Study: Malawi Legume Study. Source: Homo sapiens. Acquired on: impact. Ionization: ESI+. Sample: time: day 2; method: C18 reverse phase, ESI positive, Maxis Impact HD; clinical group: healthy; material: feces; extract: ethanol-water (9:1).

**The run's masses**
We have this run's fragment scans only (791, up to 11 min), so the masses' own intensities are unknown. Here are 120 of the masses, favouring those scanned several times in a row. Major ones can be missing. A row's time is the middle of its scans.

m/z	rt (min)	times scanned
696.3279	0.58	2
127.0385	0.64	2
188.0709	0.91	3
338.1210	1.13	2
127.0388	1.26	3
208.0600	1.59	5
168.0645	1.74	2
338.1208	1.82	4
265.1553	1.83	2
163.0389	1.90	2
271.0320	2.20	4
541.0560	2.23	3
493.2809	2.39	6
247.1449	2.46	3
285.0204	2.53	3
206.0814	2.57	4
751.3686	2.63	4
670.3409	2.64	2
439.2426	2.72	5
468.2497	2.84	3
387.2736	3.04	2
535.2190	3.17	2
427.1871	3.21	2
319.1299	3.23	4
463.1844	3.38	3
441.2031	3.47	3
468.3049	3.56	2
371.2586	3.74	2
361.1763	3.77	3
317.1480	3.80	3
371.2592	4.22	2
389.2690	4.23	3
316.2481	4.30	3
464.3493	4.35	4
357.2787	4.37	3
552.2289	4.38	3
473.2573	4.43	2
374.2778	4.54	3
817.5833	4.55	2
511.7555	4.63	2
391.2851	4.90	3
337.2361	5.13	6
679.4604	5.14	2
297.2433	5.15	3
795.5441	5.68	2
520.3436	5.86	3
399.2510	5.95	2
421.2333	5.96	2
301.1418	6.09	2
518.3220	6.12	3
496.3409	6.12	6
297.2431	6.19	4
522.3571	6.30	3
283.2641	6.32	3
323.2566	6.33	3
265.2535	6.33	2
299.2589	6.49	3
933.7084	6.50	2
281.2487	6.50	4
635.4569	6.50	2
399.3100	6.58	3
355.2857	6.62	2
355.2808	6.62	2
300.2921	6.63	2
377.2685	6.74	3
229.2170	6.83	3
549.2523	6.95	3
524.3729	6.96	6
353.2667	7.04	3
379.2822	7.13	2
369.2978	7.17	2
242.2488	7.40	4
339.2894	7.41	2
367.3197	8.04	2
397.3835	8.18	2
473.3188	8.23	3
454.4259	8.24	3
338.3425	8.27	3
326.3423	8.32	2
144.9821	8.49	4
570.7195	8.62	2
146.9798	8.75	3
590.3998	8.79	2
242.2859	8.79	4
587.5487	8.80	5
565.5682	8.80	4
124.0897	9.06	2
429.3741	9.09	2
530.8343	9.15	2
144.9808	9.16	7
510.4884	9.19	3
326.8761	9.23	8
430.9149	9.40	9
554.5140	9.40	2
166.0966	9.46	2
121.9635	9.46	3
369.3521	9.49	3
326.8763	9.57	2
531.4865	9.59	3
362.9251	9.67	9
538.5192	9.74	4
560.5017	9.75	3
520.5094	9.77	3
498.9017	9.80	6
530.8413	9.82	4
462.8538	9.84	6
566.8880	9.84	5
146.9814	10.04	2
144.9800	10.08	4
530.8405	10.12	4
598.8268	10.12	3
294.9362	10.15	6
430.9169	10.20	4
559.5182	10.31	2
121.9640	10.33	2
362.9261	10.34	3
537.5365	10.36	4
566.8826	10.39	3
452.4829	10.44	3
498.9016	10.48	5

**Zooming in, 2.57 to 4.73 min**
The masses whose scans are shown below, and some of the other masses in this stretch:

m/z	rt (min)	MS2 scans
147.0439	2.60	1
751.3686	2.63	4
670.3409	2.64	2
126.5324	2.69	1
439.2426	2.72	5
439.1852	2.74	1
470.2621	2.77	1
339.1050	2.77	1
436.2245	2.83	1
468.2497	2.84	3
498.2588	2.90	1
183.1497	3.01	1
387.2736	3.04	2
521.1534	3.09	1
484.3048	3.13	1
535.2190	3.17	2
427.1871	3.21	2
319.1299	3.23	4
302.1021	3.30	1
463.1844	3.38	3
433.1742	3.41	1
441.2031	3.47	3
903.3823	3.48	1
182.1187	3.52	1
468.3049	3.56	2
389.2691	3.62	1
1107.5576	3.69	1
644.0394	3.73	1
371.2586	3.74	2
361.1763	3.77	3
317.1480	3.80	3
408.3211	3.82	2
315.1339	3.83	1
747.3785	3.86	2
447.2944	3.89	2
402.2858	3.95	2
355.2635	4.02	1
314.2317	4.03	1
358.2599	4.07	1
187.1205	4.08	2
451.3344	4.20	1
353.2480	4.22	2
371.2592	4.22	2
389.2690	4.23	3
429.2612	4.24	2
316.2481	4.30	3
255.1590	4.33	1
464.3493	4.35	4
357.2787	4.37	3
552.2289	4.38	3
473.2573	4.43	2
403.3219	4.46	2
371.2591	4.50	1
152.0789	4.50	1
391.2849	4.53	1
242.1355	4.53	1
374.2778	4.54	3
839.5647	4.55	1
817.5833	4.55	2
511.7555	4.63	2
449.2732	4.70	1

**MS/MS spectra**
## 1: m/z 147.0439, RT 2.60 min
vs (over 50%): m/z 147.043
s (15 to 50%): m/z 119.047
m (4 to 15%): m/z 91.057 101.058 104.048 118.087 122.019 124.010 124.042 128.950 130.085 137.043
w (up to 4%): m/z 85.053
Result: Composition C9H7O2+; not identified further.

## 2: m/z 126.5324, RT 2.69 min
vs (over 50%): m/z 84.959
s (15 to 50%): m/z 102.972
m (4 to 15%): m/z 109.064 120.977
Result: Reads as inorganic or metal-containing ion.

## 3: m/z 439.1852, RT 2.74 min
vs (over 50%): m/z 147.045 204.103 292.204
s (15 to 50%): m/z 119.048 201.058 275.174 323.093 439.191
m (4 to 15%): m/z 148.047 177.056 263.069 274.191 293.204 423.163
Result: Ion formula probably C24H27N2O6+. This scan alone may not settle the call.
Peak assignments:
- m/z 147.045 C9H7O2+
- m/z 177.056 C10H9O3+
- m/z 204.103 C12H14NO2+
- m/z 263.069 C17H11O3+
- m/z 275.174 C16H23N2O2+
- m/z 292.204 C21H26N+
- m/z 323.093 C19H15O5+
- m/z 439.191 C24H27N2O6+ precursor

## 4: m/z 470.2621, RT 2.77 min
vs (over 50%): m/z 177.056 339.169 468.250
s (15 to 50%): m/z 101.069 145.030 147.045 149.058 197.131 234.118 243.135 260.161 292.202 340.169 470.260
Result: Ion formula probably C26H36N3O5+. This scan alone may not settle the call.
Peak assignments:
- m/z 147.045 C9H7O2+
- m/z 177.056 C10H9O3+
- m/z 197.131 C15H17+
- m/z 243.135 C11H19N2O4+
- m/z 260.161 C11H22N3O4+
- m/z 292.202 C16H26N3O2+
- m/z 339.169 C20H23N2O3+
- m/z 470.260 C26H36N3O5+ precursor

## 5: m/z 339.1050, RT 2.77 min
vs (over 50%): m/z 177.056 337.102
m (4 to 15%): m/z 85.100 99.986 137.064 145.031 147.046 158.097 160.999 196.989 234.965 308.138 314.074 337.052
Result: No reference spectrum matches. Formula: undetermined. Fragments with one fitting formula: 158.097 C11H12N+, 85.100 C6H13+.

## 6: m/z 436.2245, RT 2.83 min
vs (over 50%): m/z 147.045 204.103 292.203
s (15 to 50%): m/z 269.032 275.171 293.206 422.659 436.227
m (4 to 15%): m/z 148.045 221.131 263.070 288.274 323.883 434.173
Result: Ion formula probably C25H30N3O4+.

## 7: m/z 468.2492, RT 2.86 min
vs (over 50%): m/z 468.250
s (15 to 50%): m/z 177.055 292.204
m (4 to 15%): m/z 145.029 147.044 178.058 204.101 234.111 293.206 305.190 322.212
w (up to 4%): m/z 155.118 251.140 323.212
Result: Tentatively COc1cc(C=CC(=O)NCCCCN(CCCN)C(=O)C=Cc2ccc(O)cc2)ccc1O or a related isomer (C26H33N3O5, [M+H]+). Likely class: Cinnamic acids and derivatives.
Peak assignments:
- m/z 145.029 C9H5O2+
- m/z 147.044 C9H7O2+
- m/z 155.118 C8H15N2O+
- m/z 177.055 C10H9O3+
- m/z 204.101 C12H14NO2+
- m/z 234.111 C13H16NO3+
- m/z 251.140 C13H19N2O3+
- m/z 305.190 C22H25O+
- m/z 322.212 C17H28N3O3+
- m/z 468.250 C26H34N3O5+ precursor
Candidates for C26H33N3O5 [M+H]+, with the chance of each:
- 0.11 COc1cc(C=CC(=O)NCCCCN(CCCN)C(=O)C=Cc2ccc(O)cc2)ccc1O
- 0.11 COc1cc(C=CC(=O)NCCCCNCCCNC(=O)C=Cc2ccc(O)cc2)ccc1O
- 0.10 COc1cc(C=CC(=O)N(CCCCN)CCCNC(=O)C=Cc2ccc(O)cc2)ccc1O
- 0.05 COc1cc(C=CC(=O)NCCCNCCCCNC(=O)C=Cc2ccc(O)cc2)ccc1O
- 0.63 something else

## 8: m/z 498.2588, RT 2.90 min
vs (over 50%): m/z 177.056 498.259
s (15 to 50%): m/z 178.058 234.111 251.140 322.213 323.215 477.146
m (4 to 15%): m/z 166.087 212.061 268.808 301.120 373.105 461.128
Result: Tentatively Di-feruloyl-spermidine, COc1cc(C=CC(=O)NCCCCNCCCNC(=O)C=Cc2ccc(O)c(OC)c2)ccc1O or a related isomer (C27H35N3O6, [M+H]+).

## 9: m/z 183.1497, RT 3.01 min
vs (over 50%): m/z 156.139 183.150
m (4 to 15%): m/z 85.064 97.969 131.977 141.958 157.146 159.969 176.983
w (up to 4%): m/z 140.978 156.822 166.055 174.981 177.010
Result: Likely formula C10H18N2O ([M+H]+, ion C10H19N2O+).
Peak assignments:
- m/z 85.064 C5H9O+ loss of C5H10N2
- m/z 156.139 C9H18NO+ loss of HCN
- m/z 183.150 C10H19N2O+ precursor

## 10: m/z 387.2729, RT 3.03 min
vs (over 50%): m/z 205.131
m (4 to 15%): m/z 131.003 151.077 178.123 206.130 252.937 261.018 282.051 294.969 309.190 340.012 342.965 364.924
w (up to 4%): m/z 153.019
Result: Comes out with scan 9, and together they fit one molecule, C10H18N2O, as [M+H]+ there and [2M+Na]+ here. That would make the ion C20H36N4NaO2+.
Peak assignments:
- m/z 178.123 C11H16NO+
- m/z 205.131 C10H18N2NaO+

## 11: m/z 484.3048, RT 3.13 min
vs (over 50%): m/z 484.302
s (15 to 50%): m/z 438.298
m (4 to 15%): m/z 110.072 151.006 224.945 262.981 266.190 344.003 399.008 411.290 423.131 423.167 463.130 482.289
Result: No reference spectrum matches. Formula: undetermined. Mass differences fit CH2O2 to 438.298.

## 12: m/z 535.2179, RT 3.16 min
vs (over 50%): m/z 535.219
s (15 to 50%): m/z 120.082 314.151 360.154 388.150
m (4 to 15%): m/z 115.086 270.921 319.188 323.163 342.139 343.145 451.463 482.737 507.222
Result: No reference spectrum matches. Formula: undetermined. Mass differences fit CO to 507.222. Fragments with one fitting formula: 115.086 C5H11N2O+.

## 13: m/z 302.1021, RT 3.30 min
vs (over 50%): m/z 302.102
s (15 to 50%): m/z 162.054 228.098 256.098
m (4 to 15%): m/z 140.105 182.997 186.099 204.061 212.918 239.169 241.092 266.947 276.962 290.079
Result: Likely formula C16H15NO5 ([M+H]+, ion C16H16NO5+).

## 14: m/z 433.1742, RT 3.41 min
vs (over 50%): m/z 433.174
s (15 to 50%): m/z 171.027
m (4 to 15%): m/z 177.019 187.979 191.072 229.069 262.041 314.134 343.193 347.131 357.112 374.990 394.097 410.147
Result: Composition C23H26N2NaO5+; not identified further. Another ion of the same compound would help confirm this.

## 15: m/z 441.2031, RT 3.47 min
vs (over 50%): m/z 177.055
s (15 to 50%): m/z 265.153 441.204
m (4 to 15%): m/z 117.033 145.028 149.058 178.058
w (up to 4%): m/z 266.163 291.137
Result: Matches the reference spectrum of Diferuloyl putrescine. Formula C24H28N2O6, ion [M+H]+, structure COc1cc(C=CC(=O)NCCCCNC(=O)C=Cc2ccc(O)c(OC)c2)ccc1O. Class: Benzenoids / Phenols.
Peak assignments:
- m/z 117.033 C8H5O+
- m/z 145.028 C9H5O2+
- m/z 177.055 C10H9O3+ feruloyl acylium
- m/z 265.153 C14H21N2O3+
- m/z 291.137 C20H19O2+
- m/z 441.204 C24H29N2O6+ precursor

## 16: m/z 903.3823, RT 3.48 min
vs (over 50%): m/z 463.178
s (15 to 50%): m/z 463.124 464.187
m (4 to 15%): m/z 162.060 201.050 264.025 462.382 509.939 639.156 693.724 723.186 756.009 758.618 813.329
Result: Comes out with scan 15, and the two masses fit one molecule, C24H28N2O6, as [M+H]+ there and [2M+Na]+ here. Going by this scan only: Ion formula probably C50H48N12NaO4+.
Peak assignments:
- m/z 201.050 C6H6N6NaO+
Candidates for C50H48N12O4 [M+Na]+, with the chance of each:
- 0.39 C=CC(=O)N1CCCC(n2nc(-c3ccc(Oc4ccccc4)cc3)c3c(NCCC(=O)N4CCCC(n5nc(-c6ccc(Oc7ccccc7)cc6)c6c(N)ncnc65)C4)ncnc32)C1
- 0.61 something else

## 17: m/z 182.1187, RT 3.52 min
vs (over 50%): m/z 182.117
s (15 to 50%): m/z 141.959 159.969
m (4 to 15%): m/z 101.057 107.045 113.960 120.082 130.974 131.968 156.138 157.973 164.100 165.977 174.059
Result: Ion formula probably C10H16NO2+. This scan alone may not settle the call.

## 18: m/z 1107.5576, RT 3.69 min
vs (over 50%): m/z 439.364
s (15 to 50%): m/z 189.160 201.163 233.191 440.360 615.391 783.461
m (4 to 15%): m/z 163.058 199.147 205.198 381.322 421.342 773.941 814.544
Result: Composition C53H87O24+; not identified further. This scan alone may not settle the call. Some main peaks are unassigned, so the spectrum may be mixed.

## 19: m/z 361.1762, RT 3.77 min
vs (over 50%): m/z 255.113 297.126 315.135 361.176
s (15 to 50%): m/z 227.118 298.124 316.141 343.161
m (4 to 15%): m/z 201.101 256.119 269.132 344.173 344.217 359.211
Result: Ion formula probably C19H25N2O5+.
Peak assignments:
- m/z 201.101 C12H13N2O+
- m/z 227.118 C14H15N2O+
- m/z 255.113 C15H15N2O2+
- m/z 315.135 C17H19N2O4+ loss of C2H6O
- m/z 361.176 C19H25N2O5+ precursor
Candidates for C19H24N2O5 [M+H]+, with the chance of each:
- 0.39 CCOC(=O)C(=NO)C1=NC2(CCCC2)Cc2cc(OC)c(OC)cc21
- 0.61 something else

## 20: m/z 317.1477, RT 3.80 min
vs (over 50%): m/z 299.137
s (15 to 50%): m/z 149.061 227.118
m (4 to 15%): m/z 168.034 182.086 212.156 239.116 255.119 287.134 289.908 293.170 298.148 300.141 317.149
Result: Likely formula C17H20N2O4 ([M+H]+, ion C17H21N2O4+). This scan alone may not settle the call.
Peak assignments:
- m/z 149.061 C9H9O2+
- m/z 227.118 C14H15N2O+ loss of C3H6O3
- m/z 299.137 C17H19N2O3+ loss of H2O
- m/z 317.149 C17H21N2O4+ precursor

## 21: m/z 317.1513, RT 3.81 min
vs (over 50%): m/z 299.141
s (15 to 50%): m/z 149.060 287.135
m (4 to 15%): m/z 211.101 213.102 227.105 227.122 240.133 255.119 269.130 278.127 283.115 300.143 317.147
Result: Likely formula C17H20N2O4 ([M+H]+, ion C17H21N2O4+). This scan alone may not settle the call.
Peak assignments:
- m/z 149.060 C9H9O2+
- m/z 213.102 C13H13N2O+
- m/z 269.130 C16H17N2O2+ loss of CH4O2
- m/z 299.141 C17H19N2O3+ loss of H2O
- m/z 317.147 C17H21N2O4+ precursor

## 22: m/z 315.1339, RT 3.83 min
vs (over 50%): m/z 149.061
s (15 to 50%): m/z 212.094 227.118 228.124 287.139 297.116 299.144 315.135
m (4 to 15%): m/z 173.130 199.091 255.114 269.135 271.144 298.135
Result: Likely formula C17H18N2O4 ([M+H]+, ion C17H19N2O4+).
Peak assignments:
- m/z 149.061 C9H9O2+
- m/z 227.118 C14H15N2O+ loss of C3H4O3
- m/z 255.114 C15H15N2O2+ loss of C2H4O2
- m/z 271.144 C16H19N2O2+ loss of CO2
- m/z 287.139 C16H19N2O3+ loss of CO
- m/z 315.135 C17H19N2O4+ precursor

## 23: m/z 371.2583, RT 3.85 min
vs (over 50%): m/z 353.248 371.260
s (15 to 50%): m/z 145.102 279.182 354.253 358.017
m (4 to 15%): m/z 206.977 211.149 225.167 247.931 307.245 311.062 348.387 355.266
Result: Composition C24H35O3+; not identified further.

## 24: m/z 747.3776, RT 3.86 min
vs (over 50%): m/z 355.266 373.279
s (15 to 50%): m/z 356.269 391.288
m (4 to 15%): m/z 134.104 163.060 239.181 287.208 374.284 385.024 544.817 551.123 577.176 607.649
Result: Ion formula probably C36H59O16+.

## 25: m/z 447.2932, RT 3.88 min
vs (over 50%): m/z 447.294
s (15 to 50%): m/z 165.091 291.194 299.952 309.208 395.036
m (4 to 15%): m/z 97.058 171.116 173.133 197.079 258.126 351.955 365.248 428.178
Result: Ion formula probably C21H44NaO8+. Another ion of the same compound would help confirm this.

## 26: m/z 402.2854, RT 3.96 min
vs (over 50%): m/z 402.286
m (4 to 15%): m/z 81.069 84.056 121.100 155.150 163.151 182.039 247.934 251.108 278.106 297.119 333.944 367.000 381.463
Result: Ion formula probably C21H40NO6+.

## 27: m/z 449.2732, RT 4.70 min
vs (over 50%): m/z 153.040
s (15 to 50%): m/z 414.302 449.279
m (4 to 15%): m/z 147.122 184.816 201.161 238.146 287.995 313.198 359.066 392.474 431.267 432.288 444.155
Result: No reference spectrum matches. Formula: undetermined.

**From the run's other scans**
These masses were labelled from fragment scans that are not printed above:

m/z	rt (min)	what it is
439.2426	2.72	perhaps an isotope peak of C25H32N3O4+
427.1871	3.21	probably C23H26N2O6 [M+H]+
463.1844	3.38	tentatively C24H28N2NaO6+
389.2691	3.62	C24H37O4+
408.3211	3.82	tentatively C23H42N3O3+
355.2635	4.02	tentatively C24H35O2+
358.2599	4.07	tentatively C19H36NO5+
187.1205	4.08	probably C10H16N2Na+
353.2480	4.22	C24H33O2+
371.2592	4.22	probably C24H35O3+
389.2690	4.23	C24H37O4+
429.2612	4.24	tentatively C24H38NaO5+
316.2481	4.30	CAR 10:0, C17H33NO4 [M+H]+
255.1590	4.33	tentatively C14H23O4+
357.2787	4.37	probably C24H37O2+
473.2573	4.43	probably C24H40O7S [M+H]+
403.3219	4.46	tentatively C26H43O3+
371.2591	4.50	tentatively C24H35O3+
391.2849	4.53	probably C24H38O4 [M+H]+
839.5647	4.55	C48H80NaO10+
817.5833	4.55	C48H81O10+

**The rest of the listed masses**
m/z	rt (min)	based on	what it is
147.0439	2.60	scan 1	probably C9H7O2+
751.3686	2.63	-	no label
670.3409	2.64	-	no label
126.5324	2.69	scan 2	probably an inorganic or metal-containing ion
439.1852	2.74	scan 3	tentatively C24H27N2O6+
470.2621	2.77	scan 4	tentatively C26H36N3O5+
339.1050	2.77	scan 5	no label
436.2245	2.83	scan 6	tentatively C25H30N3O4+
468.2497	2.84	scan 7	tentatively COc1cc(C=CC(=O)NCCCCN(CCCN)C(=O)C=Cc2ccc(O)cc2)ccc1O or an isomer, C26H33N3O5 [M+H]+
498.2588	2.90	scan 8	tentatively Di-feruloyl-spermidine or an isomer, C27H35N3O6 [M+H]+
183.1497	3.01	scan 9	probably C10H18N2O [M+H]+
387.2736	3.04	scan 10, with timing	probably [2M+Na]+ of the molecule that gives 183.1497 (C10H18N2O)
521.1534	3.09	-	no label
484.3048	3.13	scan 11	no label
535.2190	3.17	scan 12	no label
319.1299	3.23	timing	probably [M+NH4]+ of the molecule that gives 302.1021 (C16H15NO5)
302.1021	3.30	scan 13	probably C16H15NO5 [M+H]+
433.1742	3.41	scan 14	probably C23H26N2NaO5+
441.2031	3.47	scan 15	putatively Diferuloyl putrescine, C24H28N2O6 [M+H]+
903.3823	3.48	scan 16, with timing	tentatively C50H48N12NaO4+, though it may just be [2M+Na]+ of the molecule that gives 441.2031 (putatively Diferuloyl putrescine)
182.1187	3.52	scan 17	tentatively C10H16NO2+
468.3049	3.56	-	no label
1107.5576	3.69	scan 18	probably C53H87O24+ (the spectrum may be mixed)
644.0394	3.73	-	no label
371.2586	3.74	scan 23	probably C24H35O3+
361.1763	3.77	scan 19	tentatively C19H25N2O5+
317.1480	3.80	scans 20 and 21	probably C17H20N2O4 [M+H]+
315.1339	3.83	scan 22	probably C17H18N2O4 [M+H]+
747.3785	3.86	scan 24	tentatively C36H59O16+
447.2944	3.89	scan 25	tentatively C21H44NaO8+
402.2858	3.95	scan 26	tentatively C21H40NO6+
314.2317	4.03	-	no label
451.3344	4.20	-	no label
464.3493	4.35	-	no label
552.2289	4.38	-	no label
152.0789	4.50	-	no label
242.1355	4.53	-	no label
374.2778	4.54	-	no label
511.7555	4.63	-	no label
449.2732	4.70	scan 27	no label

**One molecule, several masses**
- At 3.01 min, 2 masses probably come from one molecule, C10H18N2O: 183.1497 [M+H]+ and 387.2736 [2M+Na]+.
- At 3.30 min, 2 masses probably come from one molecule, C16H15NO5: 302.1021 [M+H]+ and 319.1299 [M+NH4]+.